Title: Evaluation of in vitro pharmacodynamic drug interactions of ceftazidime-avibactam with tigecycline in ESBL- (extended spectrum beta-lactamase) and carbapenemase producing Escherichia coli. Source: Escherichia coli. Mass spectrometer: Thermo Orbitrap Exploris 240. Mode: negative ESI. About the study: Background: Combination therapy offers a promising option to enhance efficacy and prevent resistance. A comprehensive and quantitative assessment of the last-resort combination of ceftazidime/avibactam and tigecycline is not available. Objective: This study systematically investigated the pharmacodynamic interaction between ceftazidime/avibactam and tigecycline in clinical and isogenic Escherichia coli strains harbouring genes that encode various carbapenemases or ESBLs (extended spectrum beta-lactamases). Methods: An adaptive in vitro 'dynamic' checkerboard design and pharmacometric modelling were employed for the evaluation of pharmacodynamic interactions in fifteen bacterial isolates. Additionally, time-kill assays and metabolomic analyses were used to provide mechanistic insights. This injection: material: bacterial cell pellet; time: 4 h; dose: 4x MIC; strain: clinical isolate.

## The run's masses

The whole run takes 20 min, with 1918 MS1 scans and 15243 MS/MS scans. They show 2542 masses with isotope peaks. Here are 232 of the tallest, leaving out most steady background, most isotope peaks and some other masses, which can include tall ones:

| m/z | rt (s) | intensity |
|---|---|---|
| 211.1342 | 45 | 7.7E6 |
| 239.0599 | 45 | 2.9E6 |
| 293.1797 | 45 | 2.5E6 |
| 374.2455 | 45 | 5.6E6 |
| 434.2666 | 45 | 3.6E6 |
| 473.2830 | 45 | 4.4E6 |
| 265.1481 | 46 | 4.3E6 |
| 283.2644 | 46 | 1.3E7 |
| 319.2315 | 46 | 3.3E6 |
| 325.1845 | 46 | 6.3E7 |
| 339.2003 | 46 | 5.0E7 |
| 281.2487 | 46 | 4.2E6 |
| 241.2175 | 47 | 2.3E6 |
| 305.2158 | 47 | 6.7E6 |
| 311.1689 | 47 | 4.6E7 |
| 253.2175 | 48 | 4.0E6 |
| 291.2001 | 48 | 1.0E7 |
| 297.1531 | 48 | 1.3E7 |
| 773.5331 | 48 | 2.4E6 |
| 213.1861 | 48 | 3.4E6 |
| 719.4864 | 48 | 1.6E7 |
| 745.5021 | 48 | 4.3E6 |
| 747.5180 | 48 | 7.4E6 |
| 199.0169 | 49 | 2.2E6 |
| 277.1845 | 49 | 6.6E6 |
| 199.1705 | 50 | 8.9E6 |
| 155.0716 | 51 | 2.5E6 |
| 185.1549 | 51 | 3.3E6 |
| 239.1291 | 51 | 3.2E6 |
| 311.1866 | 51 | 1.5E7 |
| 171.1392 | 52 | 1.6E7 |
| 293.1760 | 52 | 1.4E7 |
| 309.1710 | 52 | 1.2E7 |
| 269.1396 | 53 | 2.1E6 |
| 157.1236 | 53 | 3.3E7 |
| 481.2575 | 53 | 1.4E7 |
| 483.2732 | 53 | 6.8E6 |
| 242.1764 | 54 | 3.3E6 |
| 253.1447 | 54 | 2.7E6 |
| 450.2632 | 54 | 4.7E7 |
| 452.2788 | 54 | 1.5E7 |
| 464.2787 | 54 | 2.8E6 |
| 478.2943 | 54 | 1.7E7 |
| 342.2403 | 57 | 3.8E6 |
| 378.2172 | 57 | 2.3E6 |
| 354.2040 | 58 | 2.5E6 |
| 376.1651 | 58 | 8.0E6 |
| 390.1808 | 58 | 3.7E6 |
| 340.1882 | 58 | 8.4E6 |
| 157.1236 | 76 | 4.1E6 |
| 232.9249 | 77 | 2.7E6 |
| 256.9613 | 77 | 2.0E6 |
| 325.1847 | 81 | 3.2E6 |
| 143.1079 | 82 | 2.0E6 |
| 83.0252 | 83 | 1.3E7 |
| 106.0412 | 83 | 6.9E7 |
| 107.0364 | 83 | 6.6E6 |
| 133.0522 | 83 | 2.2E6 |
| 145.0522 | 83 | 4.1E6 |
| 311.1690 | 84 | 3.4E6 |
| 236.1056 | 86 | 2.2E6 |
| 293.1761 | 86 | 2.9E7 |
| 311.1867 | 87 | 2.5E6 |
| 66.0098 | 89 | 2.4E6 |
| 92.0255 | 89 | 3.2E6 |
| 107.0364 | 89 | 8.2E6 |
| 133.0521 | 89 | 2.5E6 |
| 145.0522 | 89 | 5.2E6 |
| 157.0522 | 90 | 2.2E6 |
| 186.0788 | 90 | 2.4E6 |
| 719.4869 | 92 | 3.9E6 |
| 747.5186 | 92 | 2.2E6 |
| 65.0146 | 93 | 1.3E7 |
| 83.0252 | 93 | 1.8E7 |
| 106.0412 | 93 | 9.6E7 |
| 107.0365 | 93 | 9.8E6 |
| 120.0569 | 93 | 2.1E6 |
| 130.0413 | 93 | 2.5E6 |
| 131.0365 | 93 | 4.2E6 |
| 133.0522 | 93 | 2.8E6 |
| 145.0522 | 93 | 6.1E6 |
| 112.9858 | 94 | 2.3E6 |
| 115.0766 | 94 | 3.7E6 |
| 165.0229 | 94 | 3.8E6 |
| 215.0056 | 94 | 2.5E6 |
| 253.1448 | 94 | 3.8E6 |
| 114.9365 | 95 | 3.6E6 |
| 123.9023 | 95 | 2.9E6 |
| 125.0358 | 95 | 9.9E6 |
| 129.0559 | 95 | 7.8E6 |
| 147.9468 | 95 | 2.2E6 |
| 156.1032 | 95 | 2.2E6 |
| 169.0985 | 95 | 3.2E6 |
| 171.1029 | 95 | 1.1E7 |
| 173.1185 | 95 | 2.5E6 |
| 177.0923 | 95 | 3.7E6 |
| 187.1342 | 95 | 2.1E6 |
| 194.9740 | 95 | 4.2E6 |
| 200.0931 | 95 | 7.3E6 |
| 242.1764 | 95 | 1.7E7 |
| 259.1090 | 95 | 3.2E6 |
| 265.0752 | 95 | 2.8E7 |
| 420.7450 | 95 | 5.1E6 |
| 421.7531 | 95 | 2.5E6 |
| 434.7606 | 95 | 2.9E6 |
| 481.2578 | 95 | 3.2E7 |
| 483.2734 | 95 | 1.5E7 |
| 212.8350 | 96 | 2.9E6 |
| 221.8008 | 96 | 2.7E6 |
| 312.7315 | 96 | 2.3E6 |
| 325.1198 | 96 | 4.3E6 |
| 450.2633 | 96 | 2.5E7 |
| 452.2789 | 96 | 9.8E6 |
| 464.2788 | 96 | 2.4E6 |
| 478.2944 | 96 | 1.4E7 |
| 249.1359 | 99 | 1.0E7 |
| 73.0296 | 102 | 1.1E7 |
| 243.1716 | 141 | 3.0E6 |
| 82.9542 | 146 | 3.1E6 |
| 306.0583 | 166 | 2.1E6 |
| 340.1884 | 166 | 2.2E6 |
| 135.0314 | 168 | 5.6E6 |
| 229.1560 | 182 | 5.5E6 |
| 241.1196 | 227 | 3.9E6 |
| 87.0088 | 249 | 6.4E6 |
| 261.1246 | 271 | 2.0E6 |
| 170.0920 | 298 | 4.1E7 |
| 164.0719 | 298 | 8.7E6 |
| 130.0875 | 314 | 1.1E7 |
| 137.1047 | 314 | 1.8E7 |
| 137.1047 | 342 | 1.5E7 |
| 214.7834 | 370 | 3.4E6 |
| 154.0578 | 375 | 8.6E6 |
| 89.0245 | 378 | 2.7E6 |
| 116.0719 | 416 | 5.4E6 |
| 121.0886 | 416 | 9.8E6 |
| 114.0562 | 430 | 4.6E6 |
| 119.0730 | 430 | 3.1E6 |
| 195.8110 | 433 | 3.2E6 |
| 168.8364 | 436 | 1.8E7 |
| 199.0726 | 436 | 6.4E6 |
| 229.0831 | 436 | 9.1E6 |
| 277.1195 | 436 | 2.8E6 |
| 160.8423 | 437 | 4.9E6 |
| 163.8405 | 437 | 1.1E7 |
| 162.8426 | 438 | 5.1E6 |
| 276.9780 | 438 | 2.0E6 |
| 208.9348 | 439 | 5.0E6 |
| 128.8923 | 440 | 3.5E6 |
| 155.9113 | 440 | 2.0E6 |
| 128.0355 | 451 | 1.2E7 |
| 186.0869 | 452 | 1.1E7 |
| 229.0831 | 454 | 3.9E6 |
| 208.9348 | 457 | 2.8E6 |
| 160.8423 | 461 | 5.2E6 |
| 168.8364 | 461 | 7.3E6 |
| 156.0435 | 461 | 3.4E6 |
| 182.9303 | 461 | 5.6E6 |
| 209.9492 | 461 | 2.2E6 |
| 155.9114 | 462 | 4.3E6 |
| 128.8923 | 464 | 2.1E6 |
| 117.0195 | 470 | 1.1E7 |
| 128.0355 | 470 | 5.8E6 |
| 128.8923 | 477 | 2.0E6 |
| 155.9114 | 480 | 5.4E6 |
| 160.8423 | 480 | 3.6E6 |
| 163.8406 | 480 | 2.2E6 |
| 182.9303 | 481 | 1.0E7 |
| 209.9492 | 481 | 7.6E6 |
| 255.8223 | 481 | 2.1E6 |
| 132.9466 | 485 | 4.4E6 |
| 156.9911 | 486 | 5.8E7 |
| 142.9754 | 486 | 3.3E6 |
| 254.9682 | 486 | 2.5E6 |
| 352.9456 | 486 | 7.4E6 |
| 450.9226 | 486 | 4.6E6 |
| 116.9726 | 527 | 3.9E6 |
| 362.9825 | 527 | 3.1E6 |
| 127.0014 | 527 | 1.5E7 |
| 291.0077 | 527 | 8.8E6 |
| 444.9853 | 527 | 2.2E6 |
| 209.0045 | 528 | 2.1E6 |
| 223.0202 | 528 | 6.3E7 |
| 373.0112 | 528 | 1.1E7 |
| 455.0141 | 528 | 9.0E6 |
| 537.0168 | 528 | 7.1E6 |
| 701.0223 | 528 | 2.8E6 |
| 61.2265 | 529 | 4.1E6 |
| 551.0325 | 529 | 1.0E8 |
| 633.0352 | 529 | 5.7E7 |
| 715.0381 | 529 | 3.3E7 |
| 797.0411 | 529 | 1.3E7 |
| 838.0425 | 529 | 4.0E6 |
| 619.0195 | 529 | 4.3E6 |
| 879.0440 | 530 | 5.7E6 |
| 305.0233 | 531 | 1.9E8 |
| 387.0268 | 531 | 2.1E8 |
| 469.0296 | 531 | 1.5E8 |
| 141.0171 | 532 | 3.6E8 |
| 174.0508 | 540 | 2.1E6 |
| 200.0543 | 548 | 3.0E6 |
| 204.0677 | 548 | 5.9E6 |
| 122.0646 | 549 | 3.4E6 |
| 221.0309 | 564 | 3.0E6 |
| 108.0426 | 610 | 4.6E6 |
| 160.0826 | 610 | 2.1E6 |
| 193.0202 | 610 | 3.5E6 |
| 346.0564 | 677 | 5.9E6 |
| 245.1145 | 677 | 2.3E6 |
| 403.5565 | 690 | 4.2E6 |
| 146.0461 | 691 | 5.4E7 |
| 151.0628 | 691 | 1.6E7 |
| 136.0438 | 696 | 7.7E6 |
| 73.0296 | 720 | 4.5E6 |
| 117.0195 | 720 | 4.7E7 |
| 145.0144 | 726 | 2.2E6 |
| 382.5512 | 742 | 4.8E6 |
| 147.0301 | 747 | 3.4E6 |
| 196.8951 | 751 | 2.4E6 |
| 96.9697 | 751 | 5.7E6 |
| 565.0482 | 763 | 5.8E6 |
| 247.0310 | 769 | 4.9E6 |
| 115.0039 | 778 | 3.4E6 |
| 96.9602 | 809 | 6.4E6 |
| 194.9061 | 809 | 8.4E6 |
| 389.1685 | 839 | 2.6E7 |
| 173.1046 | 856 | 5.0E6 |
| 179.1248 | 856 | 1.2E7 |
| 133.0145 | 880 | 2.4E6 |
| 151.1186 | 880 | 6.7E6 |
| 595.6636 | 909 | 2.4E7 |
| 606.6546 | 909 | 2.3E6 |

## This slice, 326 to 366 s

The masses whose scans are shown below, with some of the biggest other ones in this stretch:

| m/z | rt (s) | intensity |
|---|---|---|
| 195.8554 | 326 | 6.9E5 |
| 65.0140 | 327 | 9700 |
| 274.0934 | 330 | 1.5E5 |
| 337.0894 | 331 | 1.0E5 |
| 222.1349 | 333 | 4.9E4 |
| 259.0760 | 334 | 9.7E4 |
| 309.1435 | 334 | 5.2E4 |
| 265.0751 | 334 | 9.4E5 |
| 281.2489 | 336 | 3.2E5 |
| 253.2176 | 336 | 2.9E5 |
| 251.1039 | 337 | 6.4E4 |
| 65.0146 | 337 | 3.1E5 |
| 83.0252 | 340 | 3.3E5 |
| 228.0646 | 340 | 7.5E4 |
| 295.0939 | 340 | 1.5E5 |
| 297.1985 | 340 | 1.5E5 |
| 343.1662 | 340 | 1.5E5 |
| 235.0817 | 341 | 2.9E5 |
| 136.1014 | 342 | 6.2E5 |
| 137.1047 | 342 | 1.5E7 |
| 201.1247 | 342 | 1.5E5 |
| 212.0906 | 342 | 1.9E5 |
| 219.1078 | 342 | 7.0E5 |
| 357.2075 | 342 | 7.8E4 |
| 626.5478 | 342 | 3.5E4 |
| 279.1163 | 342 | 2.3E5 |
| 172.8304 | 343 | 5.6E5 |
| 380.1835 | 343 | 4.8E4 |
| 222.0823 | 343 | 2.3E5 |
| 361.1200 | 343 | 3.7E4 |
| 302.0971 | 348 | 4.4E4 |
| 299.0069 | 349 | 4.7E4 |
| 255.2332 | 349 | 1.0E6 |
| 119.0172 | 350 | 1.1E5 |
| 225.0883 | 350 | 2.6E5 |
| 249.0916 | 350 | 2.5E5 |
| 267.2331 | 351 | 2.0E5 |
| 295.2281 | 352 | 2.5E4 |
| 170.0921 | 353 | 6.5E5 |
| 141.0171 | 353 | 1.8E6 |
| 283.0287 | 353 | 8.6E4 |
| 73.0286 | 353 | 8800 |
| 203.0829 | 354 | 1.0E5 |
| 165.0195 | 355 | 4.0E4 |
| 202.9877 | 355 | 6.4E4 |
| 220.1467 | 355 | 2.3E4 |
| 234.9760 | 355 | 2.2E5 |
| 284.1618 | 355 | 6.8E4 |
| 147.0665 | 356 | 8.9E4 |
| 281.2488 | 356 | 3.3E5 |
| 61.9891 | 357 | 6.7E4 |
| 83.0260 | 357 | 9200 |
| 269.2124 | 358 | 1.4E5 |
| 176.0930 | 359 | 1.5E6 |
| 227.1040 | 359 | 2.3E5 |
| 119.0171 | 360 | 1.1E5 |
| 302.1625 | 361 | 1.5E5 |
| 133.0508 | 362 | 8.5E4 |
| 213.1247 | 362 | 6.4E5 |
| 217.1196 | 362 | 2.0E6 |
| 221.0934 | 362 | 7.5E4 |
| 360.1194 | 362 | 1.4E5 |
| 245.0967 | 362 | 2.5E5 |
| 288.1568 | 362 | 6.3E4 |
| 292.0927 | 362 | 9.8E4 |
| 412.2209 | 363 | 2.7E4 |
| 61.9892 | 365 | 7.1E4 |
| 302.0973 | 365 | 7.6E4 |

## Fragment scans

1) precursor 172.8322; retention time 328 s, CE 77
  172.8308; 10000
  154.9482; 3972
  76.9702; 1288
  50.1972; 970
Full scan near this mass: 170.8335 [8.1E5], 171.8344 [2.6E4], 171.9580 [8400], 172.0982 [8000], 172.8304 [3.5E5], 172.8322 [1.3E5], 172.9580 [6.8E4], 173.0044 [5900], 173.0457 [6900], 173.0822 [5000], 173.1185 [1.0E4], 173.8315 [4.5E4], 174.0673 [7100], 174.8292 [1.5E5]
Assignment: Reads as inorganic or metal-containing ion. A better scan would help confirm this. Estimated probability 0.78.

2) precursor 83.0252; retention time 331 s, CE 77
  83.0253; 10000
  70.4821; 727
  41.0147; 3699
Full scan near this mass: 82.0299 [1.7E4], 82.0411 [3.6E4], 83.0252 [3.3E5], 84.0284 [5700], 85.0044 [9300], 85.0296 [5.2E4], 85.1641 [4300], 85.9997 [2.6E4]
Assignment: C3H3N2O-; most likely C3H4N2O as [M-H]-. No structure assigned. A better scan would help confirm this. Estimated probability 0.92.
Candidates for C3H4N2O [M-H]-, with the chance of each:
N-cyanoacetamide, CC(=O)NC#N: 38%
none of these: 62%

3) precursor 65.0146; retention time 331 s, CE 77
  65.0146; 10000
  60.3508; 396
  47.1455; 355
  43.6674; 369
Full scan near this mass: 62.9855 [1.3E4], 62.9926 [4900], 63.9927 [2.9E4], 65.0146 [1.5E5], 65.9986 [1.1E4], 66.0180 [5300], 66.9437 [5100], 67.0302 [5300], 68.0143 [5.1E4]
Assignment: Tentative composition C3HN2-. A better scan would help confirm this.

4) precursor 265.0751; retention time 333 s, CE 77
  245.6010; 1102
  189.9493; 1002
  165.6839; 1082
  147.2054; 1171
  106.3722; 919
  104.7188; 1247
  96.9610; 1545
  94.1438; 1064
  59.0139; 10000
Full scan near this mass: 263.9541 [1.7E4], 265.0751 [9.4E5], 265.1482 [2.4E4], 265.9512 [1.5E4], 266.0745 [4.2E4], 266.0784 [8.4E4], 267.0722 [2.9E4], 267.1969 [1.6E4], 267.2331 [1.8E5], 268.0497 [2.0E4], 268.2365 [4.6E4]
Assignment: Tentative composition C10H17O6S-. Estimated probability 0.78.
Peaks:
m/z 96.9610 HO4S-
m/z 59.0139 C2H3O2-

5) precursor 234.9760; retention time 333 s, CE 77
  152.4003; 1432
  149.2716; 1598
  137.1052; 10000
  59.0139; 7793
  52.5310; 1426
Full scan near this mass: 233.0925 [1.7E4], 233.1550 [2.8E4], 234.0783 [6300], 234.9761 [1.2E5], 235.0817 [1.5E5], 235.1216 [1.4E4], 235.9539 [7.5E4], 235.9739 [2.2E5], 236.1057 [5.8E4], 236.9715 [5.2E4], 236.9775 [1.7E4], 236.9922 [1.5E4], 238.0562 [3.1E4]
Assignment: Reads as inorganic or metal-containing ion. A better scan would help confirm this. Estimated probability 0.78. The spectrum may be mixed.

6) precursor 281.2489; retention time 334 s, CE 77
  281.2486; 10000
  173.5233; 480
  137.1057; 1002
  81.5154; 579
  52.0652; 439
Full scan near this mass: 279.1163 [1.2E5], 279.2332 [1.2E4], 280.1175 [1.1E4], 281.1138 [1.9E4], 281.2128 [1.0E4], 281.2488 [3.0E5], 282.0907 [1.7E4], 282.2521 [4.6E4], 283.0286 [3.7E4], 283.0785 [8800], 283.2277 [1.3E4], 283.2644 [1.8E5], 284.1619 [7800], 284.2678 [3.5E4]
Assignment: Composition C18H33O2-; not identified further. A better scan would help confirm this.

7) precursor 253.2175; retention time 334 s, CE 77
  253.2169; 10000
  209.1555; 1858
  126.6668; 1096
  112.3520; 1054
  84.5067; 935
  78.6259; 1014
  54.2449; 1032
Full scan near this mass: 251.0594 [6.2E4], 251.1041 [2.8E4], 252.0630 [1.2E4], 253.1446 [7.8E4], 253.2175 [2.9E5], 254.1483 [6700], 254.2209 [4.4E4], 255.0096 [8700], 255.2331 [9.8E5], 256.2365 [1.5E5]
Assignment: Composition C16H29O2-; not identified further. A better scan would help confirm this.

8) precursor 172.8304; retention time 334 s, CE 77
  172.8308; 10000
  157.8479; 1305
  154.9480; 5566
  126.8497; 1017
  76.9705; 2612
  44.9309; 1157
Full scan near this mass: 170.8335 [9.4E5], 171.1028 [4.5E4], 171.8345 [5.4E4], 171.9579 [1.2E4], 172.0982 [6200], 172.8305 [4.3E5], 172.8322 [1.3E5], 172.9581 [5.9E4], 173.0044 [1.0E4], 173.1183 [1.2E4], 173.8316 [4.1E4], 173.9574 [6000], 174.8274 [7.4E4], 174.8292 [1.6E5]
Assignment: Reads as inorganic or metal-containing ion. Estimated probability 0.65.

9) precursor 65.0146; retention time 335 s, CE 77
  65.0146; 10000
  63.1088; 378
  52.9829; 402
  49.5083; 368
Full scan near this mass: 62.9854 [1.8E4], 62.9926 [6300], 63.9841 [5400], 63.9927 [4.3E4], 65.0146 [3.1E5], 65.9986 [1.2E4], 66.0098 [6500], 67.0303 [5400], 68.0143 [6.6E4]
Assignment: Composition C3HN2-; not identified further. A better scan would help confirm this.

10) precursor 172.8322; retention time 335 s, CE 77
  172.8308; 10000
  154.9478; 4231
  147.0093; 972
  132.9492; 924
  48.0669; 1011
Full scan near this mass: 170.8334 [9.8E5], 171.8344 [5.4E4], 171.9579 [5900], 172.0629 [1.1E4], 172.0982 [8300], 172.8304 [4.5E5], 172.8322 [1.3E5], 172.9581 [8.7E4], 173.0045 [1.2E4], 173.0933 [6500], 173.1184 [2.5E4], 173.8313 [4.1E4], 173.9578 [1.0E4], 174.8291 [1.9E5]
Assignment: Reads as inorganic or metal-containing ion. Estimated probability 0.65.

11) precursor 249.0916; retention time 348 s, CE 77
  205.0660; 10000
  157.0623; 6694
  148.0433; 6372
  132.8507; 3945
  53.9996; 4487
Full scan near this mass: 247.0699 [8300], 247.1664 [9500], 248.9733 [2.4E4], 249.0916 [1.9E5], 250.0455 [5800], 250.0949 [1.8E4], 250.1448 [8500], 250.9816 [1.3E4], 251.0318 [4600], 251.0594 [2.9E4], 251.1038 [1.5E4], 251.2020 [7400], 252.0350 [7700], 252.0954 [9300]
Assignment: Tentatively Thr-Met, CSCCC(NC(=O)C(N)C(C)O)C(=O)O or a related isomer (C9H18N2O4S, [M-H]-). Estimated probability 0.60. Class: Carboxylic acids and derivatives.
Peaks:
m/z 205.0660 C7H13N2O3S- (loss of C2H4O)
m/z 157.0623 C6H9N2O3- (loss of C3H8OS)
m/z 148.0433 C5H10NO2S-
m/z 53.9996 C2NO-

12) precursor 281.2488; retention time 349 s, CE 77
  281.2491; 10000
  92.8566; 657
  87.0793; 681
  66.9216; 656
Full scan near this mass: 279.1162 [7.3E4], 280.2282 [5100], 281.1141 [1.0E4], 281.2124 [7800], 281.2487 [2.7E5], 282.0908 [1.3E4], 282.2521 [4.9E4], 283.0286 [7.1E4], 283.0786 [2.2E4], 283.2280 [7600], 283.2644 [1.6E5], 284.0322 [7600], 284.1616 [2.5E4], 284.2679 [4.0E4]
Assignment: Composition C18H33O2-; not identified further.

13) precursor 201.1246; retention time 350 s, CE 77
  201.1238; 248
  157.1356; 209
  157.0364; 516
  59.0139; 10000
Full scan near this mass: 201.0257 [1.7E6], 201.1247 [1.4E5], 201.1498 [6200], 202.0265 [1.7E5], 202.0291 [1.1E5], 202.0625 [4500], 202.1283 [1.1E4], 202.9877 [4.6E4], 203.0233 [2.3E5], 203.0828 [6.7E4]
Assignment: Composition C9H17N2O3-; not identified further. Estimated probability 0.97.
Peaks:
m/z 201.1238 precursor
m/z 59.0139 C2H3O2-

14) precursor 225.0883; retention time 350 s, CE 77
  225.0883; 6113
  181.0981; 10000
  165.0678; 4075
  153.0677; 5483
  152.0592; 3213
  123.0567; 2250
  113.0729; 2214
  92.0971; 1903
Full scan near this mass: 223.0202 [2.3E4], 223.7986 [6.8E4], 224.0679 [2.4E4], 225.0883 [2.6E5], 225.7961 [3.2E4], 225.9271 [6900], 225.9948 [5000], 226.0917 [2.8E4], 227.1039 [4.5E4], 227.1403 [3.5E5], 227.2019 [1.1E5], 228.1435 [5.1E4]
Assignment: Composition C10H13N2O4-; not identified further. Estimated probability 1.00.
Peaks:
m/z 225.0883 precursor
m/z 181.0981 C9H13N2O2- (loss of CO2)
m/z 165.0678 C8H9N2O2- (loss of C2H4O2)
m/z 153.0677 C7H9N2O2- (loss of C3H4O2)
m/z 152.0592 C7H8N2O2-•
m/z 123.0567 C6H7N2O-
m/z 113.0729 C5H9N2O-

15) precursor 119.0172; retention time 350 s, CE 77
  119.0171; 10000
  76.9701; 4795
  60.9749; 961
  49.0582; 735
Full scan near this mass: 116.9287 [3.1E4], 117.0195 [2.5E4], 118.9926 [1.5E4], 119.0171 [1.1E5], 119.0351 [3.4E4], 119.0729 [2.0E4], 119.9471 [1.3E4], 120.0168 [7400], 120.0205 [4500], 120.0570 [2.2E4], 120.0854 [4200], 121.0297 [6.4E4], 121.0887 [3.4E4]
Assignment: C4H7O2S-; most likely C4H8O2S as [M-H]-. No structure assigned. A better scan would help confirm this. Estimated probability 0.71.
Peaks:
m/z 119.0171 precursor
m/z 76.9701 CHO2S- (loss of C3H6)
m/z 60.9749 CHOS- (loss of C3H6O)
Candidates for C4H8O2S [M-H]-, with the chance of each:
4-sulfanylbutanoic acid, O=C(O)CCCS: 23%
none of these: 77%

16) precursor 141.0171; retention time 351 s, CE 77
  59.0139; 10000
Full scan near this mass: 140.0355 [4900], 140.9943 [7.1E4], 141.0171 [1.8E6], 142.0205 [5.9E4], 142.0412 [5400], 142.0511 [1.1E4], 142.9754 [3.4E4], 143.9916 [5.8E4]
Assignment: Tentative composition C4H6NaO4-. Another ion of the same compound would help confirm this. Estimated probability 0.78.
Peaks:
m/z 59.0139 C2H3O2- (loss of C2H3NaO2)

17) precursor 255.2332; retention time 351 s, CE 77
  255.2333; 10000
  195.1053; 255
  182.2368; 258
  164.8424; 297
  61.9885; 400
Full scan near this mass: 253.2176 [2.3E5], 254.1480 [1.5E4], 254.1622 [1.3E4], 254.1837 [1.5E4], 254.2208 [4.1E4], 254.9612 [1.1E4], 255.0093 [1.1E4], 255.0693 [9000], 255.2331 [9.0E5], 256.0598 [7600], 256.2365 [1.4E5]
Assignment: Composition C16H31O2-; not identified further.

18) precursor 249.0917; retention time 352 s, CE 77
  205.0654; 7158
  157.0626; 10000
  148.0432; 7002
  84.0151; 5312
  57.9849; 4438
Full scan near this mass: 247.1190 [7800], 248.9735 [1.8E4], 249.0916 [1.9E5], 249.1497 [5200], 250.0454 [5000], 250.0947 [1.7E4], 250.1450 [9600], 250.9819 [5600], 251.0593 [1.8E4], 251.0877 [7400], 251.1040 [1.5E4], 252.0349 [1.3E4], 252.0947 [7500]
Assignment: Composition C9H17N2O4S-; not identified further. Estimated probability 0.96. Class: Carboxylic acids and derivatives.
Peaks:
m/z 205.0654 C7H13N2O3S- (loss of C2H4O)
m/z 157.0626 C6H9N2O3- (loss of C3H8OS)
m/z 148.0432 C5H10NO2S-
Candidates for C9H18N2O4S [M-H]-, with the chance of each:
H-Met-Thr-OH, CSCCC(N)C(=O)NC(C(=O)O)C(C)O: 43%
Thr-Met, CSCCC(NC(=O)C(N)C(C)O)C(=O)O: 36%
none of these: 21%

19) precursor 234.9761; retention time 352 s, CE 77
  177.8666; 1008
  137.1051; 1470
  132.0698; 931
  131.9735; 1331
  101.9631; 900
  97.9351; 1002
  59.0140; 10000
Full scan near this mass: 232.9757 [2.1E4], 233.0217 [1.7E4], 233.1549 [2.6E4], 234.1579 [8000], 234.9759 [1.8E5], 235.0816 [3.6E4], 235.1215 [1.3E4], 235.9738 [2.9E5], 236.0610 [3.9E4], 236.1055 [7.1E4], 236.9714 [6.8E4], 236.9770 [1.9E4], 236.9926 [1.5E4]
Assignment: Reads as inorganic or metal-containing ion. A better scan would help confirm this. Estimated probability 0.78.

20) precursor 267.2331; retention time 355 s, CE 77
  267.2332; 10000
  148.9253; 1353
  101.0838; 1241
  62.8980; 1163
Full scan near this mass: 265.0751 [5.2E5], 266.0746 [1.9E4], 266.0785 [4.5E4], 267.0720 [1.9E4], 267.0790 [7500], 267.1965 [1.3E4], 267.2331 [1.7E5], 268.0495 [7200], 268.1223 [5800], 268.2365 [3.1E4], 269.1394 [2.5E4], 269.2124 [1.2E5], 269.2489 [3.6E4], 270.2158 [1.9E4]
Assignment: Tentative composition C17H31O2-.

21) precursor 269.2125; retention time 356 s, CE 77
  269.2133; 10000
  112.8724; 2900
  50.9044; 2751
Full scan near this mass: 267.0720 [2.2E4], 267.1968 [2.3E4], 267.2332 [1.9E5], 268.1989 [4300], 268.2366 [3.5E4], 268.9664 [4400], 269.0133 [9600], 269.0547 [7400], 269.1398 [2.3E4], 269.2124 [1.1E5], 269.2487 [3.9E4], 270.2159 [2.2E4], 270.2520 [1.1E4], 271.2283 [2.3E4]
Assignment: Tentative composition C16H29O3-. A better scan would help confirm this.

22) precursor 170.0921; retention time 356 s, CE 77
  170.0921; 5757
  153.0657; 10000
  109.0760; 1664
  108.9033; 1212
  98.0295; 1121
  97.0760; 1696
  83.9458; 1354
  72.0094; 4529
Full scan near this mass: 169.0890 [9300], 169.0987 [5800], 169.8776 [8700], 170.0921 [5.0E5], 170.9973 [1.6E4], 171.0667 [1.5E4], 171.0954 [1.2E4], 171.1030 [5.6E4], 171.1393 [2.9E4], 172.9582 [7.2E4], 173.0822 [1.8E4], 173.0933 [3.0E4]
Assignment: Precursor loses NH3 to 153.0657.

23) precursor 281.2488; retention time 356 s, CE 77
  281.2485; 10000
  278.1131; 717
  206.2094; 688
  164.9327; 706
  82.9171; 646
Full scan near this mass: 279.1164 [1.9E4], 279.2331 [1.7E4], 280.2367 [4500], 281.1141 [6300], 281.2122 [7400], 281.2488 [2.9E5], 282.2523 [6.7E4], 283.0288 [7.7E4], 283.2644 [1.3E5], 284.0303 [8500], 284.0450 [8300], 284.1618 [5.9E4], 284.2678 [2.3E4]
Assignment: Composition C18H33O2-; not identified further.

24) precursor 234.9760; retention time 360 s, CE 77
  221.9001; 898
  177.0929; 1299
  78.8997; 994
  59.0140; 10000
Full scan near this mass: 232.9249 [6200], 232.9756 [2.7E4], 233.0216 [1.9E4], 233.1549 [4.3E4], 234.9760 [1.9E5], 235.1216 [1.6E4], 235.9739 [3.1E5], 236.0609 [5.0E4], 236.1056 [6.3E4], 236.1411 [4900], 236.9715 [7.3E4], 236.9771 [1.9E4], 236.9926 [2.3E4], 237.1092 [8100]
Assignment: Reads as inorganic or metal-containing ion. A better scan would help confirm this. Estimated probability 0.78.

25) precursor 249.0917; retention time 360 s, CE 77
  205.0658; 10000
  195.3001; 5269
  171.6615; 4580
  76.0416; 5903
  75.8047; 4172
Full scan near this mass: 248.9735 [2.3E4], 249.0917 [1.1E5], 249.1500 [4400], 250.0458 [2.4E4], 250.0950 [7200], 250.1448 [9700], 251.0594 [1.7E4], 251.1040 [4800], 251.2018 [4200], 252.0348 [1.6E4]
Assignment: Composition C9H17N2O4S-; not identified further. A better scan would help confirm this.

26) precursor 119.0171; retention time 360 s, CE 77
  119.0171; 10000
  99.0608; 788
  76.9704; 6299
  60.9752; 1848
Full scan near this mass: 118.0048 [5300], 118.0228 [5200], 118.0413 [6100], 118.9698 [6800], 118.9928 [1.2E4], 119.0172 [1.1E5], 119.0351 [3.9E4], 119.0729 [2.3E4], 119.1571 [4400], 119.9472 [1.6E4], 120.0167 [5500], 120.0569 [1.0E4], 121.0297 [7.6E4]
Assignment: Composition C4H7O2S-; not identified further. A better scan would help confirm this. Estimated probability 0.96.
Peaks:
m/z 119.0171 precursor
m/z 76.9704 CHO2S- (loss of C3H6)
m/z 60.9752 CHOS- (loss of C3H6O)

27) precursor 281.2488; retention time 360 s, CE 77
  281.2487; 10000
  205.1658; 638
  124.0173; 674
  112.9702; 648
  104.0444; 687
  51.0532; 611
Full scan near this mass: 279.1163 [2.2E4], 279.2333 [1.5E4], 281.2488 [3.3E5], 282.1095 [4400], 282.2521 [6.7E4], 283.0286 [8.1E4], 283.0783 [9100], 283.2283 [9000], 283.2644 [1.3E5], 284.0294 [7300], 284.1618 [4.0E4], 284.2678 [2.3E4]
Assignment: Composition C18H33O2-; not identified further.

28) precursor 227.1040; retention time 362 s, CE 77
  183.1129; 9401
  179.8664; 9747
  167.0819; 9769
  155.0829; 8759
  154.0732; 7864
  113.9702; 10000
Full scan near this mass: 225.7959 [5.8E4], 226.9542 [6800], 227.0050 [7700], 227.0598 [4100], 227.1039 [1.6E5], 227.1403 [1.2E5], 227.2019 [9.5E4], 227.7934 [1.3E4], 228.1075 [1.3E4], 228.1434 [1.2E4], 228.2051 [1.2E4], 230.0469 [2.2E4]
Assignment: Tentative composition C10H15N2O4-. A better scan would help confirm this. The spectrum may be mixed.

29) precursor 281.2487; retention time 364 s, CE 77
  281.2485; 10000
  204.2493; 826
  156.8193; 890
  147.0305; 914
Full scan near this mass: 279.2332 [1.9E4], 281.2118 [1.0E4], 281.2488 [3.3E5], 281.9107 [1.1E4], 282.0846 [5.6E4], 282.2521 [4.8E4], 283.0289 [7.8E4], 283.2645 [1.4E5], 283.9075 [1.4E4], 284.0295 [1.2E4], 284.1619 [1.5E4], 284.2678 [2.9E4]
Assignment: Composition C18H33O2-; not identified further.

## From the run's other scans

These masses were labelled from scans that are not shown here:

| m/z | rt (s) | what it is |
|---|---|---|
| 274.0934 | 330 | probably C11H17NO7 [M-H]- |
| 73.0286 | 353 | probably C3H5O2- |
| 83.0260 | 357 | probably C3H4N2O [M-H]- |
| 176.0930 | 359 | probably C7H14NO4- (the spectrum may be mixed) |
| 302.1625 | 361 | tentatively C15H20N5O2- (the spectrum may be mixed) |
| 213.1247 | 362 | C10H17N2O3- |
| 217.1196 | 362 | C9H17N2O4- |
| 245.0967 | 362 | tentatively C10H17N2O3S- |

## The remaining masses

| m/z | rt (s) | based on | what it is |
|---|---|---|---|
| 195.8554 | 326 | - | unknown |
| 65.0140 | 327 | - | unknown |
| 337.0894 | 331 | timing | probably [M+NO3]- of the molecule that gives 274.0934 (C11H17NO7) |
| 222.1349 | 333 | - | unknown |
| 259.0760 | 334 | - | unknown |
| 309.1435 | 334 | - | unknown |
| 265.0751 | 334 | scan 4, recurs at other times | tentatively C10H17O6S- (perhaps background, or a peak's tail) |
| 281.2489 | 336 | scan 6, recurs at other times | probably C18H33O2- (perhaps background, or a peak's tail) |
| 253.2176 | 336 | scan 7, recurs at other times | probably C16H29O2- (perhaps background, or a peak's tail) |
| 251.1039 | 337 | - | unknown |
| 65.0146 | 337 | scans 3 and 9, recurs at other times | tentatively C3HN2- (perhaps background, or a peak's tail) |
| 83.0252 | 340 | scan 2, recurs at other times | probably C3H4N2O [M-H]- (perhaps background, or a peak's tail) |
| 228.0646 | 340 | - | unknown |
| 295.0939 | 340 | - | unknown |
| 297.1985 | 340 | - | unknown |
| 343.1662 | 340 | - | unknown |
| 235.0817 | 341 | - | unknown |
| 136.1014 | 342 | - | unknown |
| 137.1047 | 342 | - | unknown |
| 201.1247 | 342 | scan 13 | C9H17N2O3- |
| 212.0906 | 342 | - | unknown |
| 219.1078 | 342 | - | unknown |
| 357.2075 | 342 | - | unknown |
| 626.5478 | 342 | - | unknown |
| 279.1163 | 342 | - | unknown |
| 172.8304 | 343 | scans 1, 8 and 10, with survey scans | probably an isotope peak of 170.8335 |
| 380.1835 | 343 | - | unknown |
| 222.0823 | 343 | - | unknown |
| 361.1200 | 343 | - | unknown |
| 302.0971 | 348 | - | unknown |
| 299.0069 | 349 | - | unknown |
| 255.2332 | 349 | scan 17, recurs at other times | probably C16H31O2- (perhaps background, or a peak's tail) |
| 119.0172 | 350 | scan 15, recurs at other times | probably C4H8O2S [M-H]- (perhaps background, or a peak's tail) |
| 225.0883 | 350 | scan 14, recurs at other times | C10H13N2O4- (perhaps background, or a peak's tail) |
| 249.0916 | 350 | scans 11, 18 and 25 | tentatively Thr-Met or an isomer, C9H18N2O4S [M-H]- |
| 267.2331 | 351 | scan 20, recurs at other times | tentatively C17H31O2- (perhaps background, or a peak's tail) |
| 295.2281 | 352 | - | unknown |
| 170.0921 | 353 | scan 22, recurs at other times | unknown (perhaps background, or a peak's tail) |
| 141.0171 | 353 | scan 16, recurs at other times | tentatively C4H6NaO4- (perhaps background, or a peak's tail) |
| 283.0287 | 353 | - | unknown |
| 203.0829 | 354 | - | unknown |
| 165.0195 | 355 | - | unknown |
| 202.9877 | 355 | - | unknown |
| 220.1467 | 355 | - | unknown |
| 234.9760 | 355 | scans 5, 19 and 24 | probably an inorganic or metal-containing ion |
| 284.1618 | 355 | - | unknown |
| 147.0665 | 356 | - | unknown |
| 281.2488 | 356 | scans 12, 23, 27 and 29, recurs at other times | probably C18H33O2- (perhaps background, or a peak's tail) |
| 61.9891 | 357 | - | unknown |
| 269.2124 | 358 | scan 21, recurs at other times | tentatively C16H29O3- (perhaps background, or a peak's tail) |
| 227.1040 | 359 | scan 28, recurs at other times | tentatively C10H15N2O4- (the spectrum may be mixed) (perhaps background, or a peak's tail) |
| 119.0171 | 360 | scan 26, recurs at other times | probably C4H7O2S- (perhaps background, or a peak's tail) |
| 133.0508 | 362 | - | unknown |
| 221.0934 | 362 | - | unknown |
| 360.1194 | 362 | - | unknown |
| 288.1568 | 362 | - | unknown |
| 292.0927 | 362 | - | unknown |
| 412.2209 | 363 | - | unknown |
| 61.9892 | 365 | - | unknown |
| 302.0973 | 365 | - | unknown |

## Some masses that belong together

- At 330 s, 2 masses probably come from one molecule, C11H17NO7: 274.0934 [M-H]- and 337.0894 [M+NO3]-.